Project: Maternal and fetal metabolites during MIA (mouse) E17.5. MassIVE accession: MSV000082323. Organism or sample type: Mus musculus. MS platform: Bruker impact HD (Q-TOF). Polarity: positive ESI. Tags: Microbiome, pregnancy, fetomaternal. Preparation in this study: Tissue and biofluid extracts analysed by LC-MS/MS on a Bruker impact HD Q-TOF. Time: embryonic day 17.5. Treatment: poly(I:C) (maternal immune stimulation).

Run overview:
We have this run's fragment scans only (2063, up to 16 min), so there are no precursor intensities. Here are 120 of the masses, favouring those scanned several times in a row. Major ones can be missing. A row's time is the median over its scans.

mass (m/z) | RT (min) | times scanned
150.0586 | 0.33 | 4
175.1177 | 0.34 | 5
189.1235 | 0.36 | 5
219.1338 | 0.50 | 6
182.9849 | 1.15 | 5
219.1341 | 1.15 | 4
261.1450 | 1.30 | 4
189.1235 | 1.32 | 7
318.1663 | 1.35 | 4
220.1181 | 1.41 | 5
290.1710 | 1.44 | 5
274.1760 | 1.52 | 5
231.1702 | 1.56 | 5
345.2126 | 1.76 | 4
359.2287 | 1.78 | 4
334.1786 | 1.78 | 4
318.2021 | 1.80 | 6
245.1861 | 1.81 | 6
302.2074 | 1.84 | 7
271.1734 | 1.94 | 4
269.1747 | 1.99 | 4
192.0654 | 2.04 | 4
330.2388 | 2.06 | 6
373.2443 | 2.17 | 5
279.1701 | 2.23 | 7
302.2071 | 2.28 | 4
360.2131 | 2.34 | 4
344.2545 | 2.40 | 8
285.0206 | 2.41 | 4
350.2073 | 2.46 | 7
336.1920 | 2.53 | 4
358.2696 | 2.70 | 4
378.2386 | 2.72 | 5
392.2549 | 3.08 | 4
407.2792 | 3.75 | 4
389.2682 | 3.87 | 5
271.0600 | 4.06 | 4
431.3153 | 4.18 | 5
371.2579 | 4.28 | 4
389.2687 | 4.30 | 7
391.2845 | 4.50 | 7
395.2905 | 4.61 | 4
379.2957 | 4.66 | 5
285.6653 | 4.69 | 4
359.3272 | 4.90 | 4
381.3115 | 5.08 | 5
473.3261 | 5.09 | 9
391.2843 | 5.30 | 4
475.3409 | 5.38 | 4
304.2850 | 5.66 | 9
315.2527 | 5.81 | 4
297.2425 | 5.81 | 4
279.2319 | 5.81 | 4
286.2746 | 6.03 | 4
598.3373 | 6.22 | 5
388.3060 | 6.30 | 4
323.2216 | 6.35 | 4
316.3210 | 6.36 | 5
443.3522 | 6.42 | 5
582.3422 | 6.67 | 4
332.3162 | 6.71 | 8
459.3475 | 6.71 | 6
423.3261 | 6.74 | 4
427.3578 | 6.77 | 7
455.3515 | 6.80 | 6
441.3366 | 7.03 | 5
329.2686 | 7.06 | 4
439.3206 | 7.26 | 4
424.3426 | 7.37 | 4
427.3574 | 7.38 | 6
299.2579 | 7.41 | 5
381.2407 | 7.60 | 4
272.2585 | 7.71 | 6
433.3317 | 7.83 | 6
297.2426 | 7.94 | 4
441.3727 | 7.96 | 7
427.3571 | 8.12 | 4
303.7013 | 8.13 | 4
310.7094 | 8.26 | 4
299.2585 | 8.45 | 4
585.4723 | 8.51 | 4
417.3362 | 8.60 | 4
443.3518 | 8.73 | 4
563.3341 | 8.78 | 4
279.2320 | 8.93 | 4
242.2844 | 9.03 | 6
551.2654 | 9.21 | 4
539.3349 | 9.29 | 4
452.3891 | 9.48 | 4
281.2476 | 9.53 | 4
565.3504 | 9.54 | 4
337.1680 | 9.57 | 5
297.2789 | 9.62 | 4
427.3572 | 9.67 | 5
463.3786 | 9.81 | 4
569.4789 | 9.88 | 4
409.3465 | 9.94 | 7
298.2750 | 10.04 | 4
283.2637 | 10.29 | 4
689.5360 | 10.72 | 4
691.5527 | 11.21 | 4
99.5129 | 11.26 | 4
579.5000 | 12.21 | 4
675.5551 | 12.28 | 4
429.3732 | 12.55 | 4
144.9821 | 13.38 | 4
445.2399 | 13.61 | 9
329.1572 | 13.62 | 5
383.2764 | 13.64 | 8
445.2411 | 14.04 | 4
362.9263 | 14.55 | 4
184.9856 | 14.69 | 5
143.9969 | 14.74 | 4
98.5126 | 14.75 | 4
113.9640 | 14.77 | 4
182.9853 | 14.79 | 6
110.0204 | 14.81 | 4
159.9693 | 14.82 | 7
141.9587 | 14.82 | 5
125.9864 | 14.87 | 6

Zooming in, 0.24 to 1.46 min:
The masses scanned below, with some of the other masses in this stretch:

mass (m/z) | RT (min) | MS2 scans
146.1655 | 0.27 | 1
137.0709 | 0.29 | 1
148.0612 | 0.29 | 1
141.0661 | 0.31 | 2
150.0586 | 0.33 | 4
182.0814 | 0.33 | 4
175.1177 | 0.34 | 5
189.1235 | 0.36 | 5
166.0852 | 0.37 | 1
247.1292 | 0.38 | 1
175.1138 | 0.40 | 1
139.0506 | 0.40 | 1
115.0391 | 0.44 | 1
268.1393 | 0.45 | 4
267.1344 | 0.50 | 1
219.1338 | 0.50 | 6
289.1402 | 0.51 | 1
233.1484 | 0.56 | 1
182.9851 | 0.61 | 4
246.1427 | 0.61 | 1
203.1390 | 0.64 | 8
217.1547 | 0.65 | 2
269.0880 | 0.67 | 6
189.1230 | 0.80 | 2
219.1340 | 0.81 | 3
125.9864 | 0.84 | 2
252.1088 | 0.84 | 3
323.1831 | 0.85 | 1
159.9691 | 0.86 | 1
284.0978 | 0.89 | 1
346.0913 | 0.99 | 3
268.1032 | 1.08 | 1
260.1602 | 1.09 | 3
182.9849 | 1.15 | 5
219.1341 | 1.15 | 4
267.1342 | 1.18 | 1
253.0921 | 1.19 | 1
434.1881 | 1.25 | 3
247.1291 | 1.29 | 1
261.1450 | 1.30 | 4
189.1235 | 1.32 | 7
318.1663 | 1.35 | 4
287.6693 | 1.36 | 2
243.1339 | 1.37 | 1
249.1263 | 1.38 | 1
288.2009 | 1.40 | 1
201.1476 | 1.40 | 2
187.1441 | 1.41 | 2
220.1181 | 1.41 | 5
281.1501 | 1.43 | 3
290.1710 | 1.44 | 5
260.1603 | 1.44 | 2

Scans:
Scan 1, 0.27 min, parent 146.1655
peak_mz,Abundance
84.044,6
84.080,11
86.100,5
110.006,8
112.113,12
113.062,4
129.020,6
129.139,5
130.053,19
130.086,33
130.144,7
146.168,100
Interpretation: Losses from the precursor: NH3 to 129.139. Small ions: 129.139 C7H17N2+.

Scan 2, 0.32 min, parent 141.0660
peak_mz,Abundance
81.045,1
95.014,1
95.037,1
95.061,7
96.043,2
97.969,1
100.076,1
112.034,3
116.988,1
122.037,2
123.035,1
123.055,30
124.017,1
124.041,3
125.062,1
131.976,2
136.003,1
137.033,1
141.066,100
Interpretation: C6H9N2O2+; most likely C6H8N2O2 as [M+H]+. No structure assigned. This scan alone may not settle the call.
Assigned peaks:
81.045 C4H5N2+ (C2H4O2 lost)
95.061 C5H7N2+ (CH2O2 lost)
96.043 C5H6NO+ (CH3NO lost)
123.055 C6H7N2O+ (H2O lost)
124.041 C6H6NO2+ (NH3 lost)
141.066 C6H9N2O2+ precursor
Structure candidates for C6H8N2O2 [M+H]+, most likely first:
Methylimidazoleacetic acid, Cn1cnc(CC(=O)O)c1 0.06
5-amino-4-methylidene-2,3-dihydropyrrole-2-carboxylic acid, C=C1CC(C(=O)O)N=C1N 0.05
Cc1cnc(CO)c(=O)[nH]1 (in silico) 0.03
none of these 0.86

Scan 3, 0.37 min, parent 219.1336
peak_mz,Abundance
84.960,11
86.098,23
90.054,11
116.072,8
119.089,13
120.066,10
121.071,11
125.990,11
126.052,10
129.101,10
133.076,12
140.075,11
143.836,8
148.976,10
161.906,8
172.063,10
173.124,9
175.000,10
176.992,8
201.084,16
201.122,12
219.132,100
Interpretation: Small ions: 120.066 C4H10NO3+, 90.054 C3H8NO2+, 86.098 C5H12N+.

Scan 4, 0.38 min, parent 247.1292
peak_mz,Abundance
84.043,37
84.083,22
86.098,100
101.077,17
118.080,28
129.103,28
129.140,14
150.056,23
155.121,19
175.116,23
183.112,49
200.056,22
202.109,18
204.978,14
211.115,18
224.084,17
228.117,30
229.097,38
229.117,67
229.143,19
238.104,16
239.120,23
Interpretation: Tentative composition C10H19N2O5+. This scan alone may not settle the call.

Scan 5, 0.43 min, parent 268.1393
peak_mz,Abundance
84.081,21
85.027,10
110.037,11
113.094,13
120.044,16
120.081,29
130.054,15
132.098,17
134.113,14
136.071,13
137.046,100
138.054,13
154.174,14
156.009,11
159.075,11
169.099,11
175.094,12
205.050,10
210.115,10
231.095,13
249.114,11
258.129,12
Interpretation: Small ions: 120.081 C8H10N+, 84.081 C5H10N+.

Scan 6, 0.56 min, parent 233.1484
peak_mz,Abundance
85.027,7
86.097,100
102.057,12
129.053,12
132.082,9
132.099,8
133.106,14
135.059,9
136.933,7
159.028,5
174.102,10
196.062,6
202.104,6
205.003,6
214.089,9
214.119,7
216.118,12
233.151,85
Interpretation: C10H21N2O4+; most likely C10H20N2O4 as [M+H]+. No structure assigned. This scan alone may not settle the call.
Assigned peaks:
85.027 C4H5O2+
86.097 C5H12N+
132.082 C9H10N+
233.151 C10H21N2O4+ precursor

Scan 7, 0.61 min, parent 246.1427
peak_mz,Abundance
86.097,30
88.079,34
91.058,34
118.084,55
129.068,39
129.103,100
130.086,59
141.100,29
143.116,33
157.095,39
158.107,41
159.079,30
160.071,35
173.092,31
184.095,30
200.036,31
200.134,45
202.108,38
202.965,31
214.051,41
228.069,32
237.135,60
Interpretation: Small ions: 86.097 C5H12N+.

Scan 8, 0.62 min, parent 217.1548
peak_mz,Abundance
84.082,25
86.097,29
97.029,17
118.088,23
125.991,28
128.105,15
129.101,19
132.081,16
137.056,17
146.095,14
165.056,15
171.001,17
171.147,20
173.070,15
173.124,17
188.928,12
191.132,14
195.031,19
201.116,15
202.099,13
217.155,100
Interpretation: C10H21N2O3+; most likely C10H20N2O3 as [M+H]+. No structure assigned.

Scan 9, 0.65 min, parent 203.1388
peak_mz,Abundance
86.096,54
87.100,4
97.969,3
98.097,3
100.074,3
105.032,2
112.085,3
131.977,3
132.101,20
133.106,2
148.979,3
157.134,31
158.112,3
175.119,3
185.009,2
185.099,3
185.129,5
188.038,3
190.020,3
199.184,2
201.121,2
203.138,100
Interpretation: C9H19N2O3+; most likely C9H18N2O3 as [M+H]+. No structure assigned. Likely class: Carboxylic acids and derivatives.
Assigned peaks:
86.096 C5H12N+
98.097 C6H12N+
132.101 C6H14NO2+ (C3H5NO lost)
157.134 C8H17N2O+ (CH2O2 lost)
185.129 C9H17N2O2+ (H2O lost)
203.138 C9H19N2O3+ precursor
Structure candidates for C9H18N2O3 [M+H]+, most likely first:
H-Beta-Ala-Leu-OH, CC(C)CC(NC(=O)CCN)C(=O)O 0.37
Ala-Ile, CCC(C)C(NC(=O)C(C)N)C(=O)O 0.15
Ala-Leu, CC(C)CC(NC(=O)C(C)N)C(=O)O 0.10
none of these 0.38

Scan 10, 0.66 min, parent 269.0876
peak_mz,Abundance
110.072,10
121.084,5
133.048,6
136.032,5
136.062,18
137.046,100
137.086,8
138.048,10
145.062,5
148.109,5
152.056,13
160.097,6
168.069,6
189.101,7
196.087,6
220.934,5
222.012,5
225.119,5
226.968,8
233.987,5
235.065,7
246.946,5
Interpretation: C10H13N4O5+; most likely C10H12N4O5 as [M+H]+. No structure assigned. Likely class: Purine nucleosides.
Assigned peaks:
110.072 C5H8N3+
136.062 C4H10NO4+
137.046 C5H5N4O+
145.062 C5H9N2O3+
152.056 C4H10NO5+
Structure candidates for C10H12N4O5 [M+H]+, most likely first:
Allopurinol riboside, OCC1OC(n2ncc3c(O)ncnc32)C(O)C1O 0.34
none of these 0.66

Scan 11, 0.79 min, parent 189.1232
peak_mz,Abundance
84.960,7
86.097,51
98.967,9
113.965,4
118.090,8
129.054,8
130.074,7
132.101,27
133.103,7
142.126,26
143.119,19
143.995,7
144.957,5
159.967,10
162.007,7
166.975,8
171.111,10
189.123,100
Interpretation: C8H17N2O3+; most likely C8H16N2O3 as [M+H]+. No structure assigned. Likely class: Carboxylic acids and derivatives.
Assigned peaks:
86.097 C5H12N+
129.054 C6H9O3+ (C2H8N2 lost)
132.101 C6H14NO2+ (C2H3NO lost)
143.119 C7H15N2O+ (CH2O2 lost)
189.123 C8H17N2O3+ precursor
Structure candidates for C8H16N2O3 [M+H]+, most likely first:
Gly-Leu, CC(C)CC(NC(=O)CN)C(=O)O 0.43
H-Gly-NLE-OH, CCCCC(NC(=O)CN)C(=O)O 0.06
Gly-Ile, CCC(C)C(NC(=O)CN)C(=O)O 0.04
none of these 0.47

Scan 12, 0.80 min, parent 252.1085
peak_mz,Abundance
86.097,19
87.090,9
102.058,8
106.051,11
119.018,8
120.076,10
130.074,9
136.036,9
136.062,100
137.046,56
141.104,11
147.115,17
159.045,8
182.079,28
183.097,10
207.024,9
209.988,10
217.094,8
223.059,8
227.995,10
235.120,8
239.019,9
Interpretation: C10H14N5O3+; most likely C10H13N5O3 as [M+H]+. No structure assigned. This scan alone may not settle the call.
Assigned peaks:
106.051 C3H8NO3+
120.076 C3H10N3O2+
136.062 C5H6N5+
137.046 C5H5N4O+
141.104 C7H13N2O+
Structure candidates for C10H13N5O3 [M+H]+, most likely first:
cordycepin, Nc1ncnc2c1ncn2C1OC(CO)CC1O 0.23
5'-deoxyadenosine, CC1OC(n2cnc3c(N)ncnc32)C(O)C1O 0.08
Oxetanocin A, Nc1ncnc2c1ncn2C1OC(CO)C1CO 0.05
Nc1ncnc2c1ncn2C1OCC(CO)C1O 0.03
none of these 0.61

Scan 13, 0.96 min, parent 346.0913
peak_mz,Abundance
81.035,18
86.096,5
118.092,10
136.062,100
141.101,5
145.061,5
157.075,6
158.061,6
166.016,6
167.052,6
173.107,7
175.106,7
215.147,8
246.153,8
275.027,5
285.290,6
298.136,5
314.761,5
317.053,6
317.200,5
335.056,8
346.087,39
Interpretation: Small ions: 86.096 C5H12N+, 81.035 C5H5O+.

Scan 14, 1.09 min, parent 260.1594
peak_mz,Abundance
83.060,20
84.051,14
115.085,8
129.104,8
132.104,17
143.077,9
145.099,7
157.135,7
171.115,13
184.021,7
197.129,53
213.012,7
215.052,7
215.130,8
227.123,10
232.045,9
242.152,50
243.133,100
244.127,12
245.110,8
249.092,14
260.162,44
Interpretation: Tentative composition C11H22N3O4+. Likely class: Carboxylic acids and derivatives.
Assigned peaks:
83.060 C4H7N2+
129.104 C6H13N2O+
197.129 C10H17N2O2+ (CH5NO2 lost)
242.152 C11H20N3O3+ (H2O lost)
243.133 C11H19N2O4+ (NH3 lost)
260.162 C11H22N3O4+ precursor

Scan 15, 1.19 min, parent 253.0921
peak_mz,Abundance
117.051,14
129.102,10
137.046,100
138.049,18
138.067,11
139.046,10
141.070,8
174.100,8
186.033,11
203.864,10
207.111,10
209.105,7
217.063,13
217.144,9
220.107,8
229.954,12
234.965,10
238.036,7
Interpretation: [M+H]+ of C10H12N4O4; a weak lead is Deoxyinosine, O=c1[nH]cnc2c1ncn2C1CC(O)C(CO)O1 or something close to it.
Assigned peaks:
137.046 C5H5N4O+
138.067 C6H8N3O+
209.105 C9H13N4O2+ (CO2 lost)
Structure candidates for C10H12N4O4 [M+H]+, most likely first:
Deoxyinosine, O=c1[nH]cnc2c1ncn2C1CC(O)C(CO)O1 0.43
none of these 0.57

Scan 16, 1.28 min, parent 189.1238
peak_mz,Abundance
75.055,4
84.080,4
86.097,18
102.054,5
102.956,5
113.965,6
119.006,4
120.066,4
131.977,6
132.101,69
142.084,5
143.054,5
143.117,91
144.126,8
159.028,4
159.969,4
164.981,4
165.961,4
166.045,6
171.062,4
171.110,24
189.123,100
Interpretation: C8H17N2O3+; most likely C8H16N2O3 as [M+H]+. No structure assigned. Likely class: Carboxylic acids and derivatives.
Assigned peaks:
84.080 C5H10N+
86.097 C5H12N+
102.054 C4H8NO2+ (C4H9NO lost)
120.066 C4H10NO3+ (C4H7N lost)
132.101 C6H14NO2+ (C2H3NO lost)
143.117 C7H15N2O+ (CH2O2 lost)
189.123 C8H17N2O3+ precursor
Structure candidates for C8H16N2O3 [M+H]+, most likely first:
Gly-Ile, CCC(C)C(NC(=O)CN)C(=O)O 0.17
none of these 0.83

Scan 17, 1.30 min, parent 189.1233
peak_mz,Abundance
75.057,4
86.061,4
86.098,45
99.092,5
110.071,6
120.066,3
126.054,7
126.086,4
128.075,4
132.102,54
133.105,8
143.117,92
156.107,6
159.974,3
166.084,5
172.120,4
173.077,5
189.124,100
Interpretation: C8H17N2O3+; most likely C8H16N2O3 as [M+H]+. No structure assigned.
Assigned peaks:
86.061 C4H8NO+
99.092 C5H11N2+ (C3H6O3 lost)
126.054 C6H8NO2+
132.102 C6H14NO2+ (C2H3NO lost)
143.117 C7H15N2O+ (CH2O2 lost)
189.124 C8H17N2O3+ precursor
Structure candidates for C8H16N2O3 [M+H]+, most likely first:
Gly-Ile, CCC(C)C(NC(=O)CN)C(=O)O 0.07
Gly-Leu, CC(C)CC(NC(=O)CN)C(=O)O 0.07
none of these 0.86

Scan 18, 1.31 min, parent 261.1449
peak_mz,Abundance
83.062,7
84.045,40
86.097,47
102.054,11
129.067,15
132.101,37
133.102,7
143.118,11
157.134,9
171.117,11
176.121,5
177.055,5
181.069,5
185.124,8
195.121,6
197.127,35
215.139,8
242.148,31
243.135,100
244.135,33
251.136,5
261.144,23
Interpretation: C11H21N2O5+; most likely C11H20N2O5 as [M+H]+. No structure assigned. Likely class: Carboxylic acids and derivatives.
Assigned peaks:
84.045 C4H6NO+
86.097 C5H12N+
129.067 C5H9N2O2+
132.101 C6H14NO2+
133.102 C10H13+
143.118 C7H15N2O+
157.134 C8H17N2O+
195.121 C8H19O5+ (C3H2N2 lost)
197.127 C10H17N2O2+ (CH2O2 + H2O lost)
215.139 C10H19N2O3+ (CH2O2 lost)
243.135 C11H19N2O4+ (H2O lost)
261.144 C11H21N2O5+ precursor
Structure candidates for C11H20N2O5 [M+H]+, most likely first:
glutamylisoleucine, CCC(C)C(NC(=O)C(N)CCC(=O)O)C(=O)O 0.43
Glu-Leu, CC(C)CC(NC(=O)C(N)CCC(=O)O)C(=O)O 0.03
gamma-Glu-Ile, CCC(C)C(NC(=O)CCC(N)C(=O)O)C(=O)O 0.03
none of these 0.51

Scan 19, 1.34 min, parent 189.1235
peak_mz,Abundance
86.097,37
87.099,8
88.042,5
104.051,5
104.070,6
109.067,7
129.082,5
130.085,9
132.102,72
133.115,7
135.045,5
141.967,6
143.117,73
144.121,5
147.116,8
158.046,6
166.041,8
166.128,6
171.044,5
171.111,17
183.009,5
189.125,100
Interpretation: C8H17N2O3+; most likely C8H16N2O3 as [M+H]+. No structure assigned. Likely class: Carboxylic acids and derivatives. This scan alone may not settle the call.
Assigned peaks:
86.097 C5H12N+
104.070 C4H10NO2+ (C4H7NO lost)
132.102 C6H14NO2+ (C2H3NO lost)
143.117 C7H15N2O+ (CH2O2 lost)
189.125 C8H17N2O3+ precursor
Structure candidates for C8H16N2O3 [M+H]+, most likely first:
Gly-Ile, CCC(C)C(NC(=O)CN)C(=O)O 0.15
none of these 0.85

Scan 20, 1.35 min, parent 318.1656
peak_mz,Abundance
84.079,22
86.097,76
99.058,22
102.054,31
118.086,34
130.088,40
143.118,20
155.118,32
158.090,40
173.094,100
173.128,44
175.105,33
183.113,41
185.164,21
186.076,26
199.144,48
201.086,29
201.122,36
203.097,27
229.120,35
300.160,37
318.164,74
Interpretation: Tentative composition C13H24N3O6+.
Assigned peaks:
86.097 C5H12N+
102.054 C4H8NO2+
118.086 C5H12NO2+
143.118 C7H15N2O+
155.118 C8H15N2O+
173.094 C7H13N2O3+
173.128 C8H17N2O2+
183.113 C9H15N2O2+
185.164 C10H21N2O+
186.076 C8H12NO4+
199.144 C10H19N2O2+
201.086 C8H13N2O4+
201.122 C9H17N2O3+
229.120 C10H17N2O4+ (C3H7NO2 lost)
318.164 C13H24N3O6+ precursor

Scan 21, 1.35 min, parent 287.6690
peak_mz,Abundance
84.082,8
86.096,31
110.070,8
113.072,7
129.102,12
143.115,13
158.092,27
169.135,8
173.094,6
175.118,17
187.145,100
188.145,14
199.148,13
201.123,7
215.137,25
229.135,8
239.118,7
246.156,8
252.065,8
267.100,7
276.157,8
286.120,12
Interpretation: Small ions: 86.096 C5H12N+.

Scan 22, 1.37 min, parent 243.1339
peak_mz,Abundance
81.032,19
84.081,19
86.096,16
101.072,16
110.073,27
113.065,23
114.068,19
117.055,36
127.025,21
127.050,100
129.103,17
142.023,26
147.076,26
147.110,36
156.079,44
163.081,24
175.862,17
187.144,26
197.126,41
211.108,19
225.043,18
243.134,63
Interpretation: Tentative composition C11H19N2O4+.
Assigned peaks:
84.081 C5H10N+
86.096 C5H12N+
101.072 C4H9N2O+
117.055 C5H9O3+
127.050 C5H7N2O2+
129.103 C6H13N2O+
147.076 C5H11N2O3+ (C6H8O lost)
187.144 C9H19N2O2+ (C2O2 lost)
211.108 C10H15N2O3+ (CH4O lost)
243.134 C11H19N2O4+ precursor

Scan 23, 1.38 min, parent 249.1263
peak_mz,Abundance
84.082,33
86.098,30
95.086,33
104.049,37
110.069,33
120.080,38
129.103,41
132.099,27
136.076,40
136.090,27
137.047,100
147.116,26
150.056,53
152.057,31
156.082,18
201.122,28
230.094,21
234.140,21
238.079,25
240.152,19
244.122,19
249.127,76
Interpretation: Tentative composition C10H21N2O3S+. The call may need more than this one scan.

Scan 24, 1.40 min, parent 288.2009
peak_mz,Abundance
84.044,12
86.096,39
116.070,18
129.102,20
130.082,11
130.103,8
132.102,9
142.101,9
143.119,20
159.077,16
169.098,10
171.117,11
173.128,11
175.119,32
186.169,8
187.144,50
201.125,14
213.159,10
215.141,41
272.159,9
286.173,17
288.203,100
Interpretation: Small ions: 86.096 C5H12N+.

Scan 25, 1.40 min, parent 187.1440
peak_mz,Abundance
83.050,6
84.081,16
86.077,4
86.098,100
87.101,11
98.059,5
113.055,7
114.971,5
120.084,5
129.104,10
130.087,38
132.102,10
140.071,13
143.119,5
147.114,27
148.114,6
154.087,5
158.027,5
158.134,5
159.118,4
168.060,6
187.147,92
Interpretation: Candidate ion formulas, none certain: C9H19N2O2+ 0.65. If right, neutral C9H18N2O2, [M+H]+. Assuming C9H19N2O2+: fragments: 147.114 C6H15N2O2+, 143.119 C7H15N2O+, 132.102 C6H14NO2+, 130.087 C6H12NO2+, 129.104 C6H13N2O+, 98.059 C5H8NO+, 86.098 C5H12N+, 84.081 C5H10N+, 83.050 C5H7O+.

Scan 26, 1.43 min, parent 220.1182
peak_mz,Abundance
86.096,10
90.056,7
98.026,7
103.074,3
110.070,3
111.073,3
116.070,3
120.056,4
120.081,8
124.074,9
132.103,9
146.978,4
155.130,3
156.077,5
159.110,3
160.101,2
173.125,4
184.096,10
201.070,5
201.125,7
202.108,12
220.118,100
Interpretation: The ion is C9H18NO5+.
Assigned peaks:
86.096 C5H12N+
90.056 C3H8NO2+
103.074 C5H11O2+
116.070 C5H10NO2+
120.081 C8H10N+
132.103 C6H14NO2+ (C3H4O3 lost)
184.096 C9H14NO3+ (2 H2O lost)
202.108 C9H16NO4+ (H2O lost)
220.118 C9H18NO5+ precursor
Structure candidates for C9H17NO5 [M+H]+, most likely first:
pantothenic acid, CC(C)(CO)C(O)C(=O)NCCC(=O)O 0.25
Hyacinthacine c4, CC1C(O)C(O)C2C(O)C(O)C(CO)N12 0.07
Hyacinthacine c2, OCC1CC(O)C2C(O)C(O)C(CO)N12 0.04
none of these 0.64

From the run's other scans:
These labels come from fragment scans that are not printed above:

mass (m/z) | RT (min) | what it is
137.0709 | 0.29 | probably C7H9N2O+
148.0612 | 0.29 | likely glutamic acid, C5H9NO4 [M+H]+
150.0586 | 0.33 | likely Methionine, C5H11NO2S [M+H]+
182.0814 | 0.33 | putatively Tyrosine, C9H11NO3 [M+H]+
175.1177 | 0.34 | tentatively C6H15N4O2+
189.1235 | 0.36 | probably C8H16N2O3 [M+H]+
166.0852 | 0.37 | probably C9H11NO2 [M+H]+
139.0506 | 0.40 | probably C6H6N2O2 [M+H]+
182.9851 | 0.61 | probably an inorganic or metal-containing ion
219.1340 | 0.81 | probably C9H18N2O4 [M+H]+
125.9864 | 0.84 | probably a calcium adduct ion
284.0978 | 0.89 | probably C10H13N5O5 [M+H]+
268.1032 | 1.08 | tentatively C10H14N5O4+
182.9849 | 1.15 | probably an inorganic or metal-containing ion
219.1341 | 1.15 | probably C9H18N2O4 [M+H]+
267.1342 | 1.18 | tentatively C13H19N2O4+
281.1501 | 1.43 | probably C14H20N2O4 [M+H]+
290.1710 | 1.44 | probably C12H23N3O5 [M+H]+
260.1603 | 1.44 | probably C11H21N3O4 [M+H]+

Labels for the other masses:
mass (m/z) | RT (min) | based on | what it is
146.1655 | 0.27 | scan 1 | unassigned
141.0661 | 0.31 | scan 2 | probably C6H8N2O2 [M+H]+
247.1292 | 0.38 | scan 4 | tentatively C10H19N2O5+
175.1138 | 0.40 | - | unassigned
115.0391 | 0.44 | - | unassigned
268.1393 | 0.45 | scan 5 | unassigned
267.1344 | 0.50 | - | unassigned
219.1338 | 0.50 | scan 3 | unassigned
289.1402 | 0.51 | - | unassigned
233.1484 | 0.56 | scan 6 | probably C10H20N2O4 [M+H]+
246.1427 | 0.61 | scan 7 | unassigned
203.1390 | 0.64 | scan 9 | probably C9H18N2O3 [M+H]+
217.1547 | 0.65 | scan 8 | probably C10H20N2O3 [M+H]+
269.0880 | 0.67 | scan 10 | probably C10H12N4O5 [M+H]+
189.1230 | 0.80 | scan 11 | probably C8H16N2O3 [M+H]+
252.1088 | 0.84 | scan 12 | probably C10H13N5O3 [M+H]+
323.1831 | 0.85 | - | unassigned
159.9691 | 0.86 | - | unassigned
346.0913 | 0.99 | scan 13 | unassigned
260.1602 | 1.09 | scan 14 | tentatively C11H22N3O4+
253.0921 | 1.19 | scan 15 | tentatively Deoxyinosine or an isomer, C10H12N4O4 [M+H]+
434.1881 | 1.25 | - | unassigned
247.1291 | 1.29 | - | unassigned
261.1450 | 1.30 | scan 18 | probably C11H20N2O5 [M+H]+
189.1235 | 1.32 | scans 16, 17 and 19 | probably C8H16N2O3 [M+H]+
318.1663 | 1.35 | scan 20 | tentatively C13H24N3O6+
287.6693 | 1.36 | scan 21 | unassigned
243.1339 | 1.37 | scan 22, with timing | probably [M+H-NH3]+ of the molecule that gives 260.1603 (C11H21N3O4)
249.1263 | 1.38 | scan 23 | tentatively C10H21N2O3S+
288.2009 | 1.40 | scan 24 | unassigned
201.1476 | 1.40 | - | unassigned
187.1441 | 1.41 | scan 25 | unassigned
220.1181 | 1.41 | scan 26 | C9H18NO5+

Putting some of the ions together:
- At 1.44 min, 2 masses probably come from one molecule, C11H21N3O4: 260.1603 [M+H]+ and 243.1339 [M+H-NH3]+.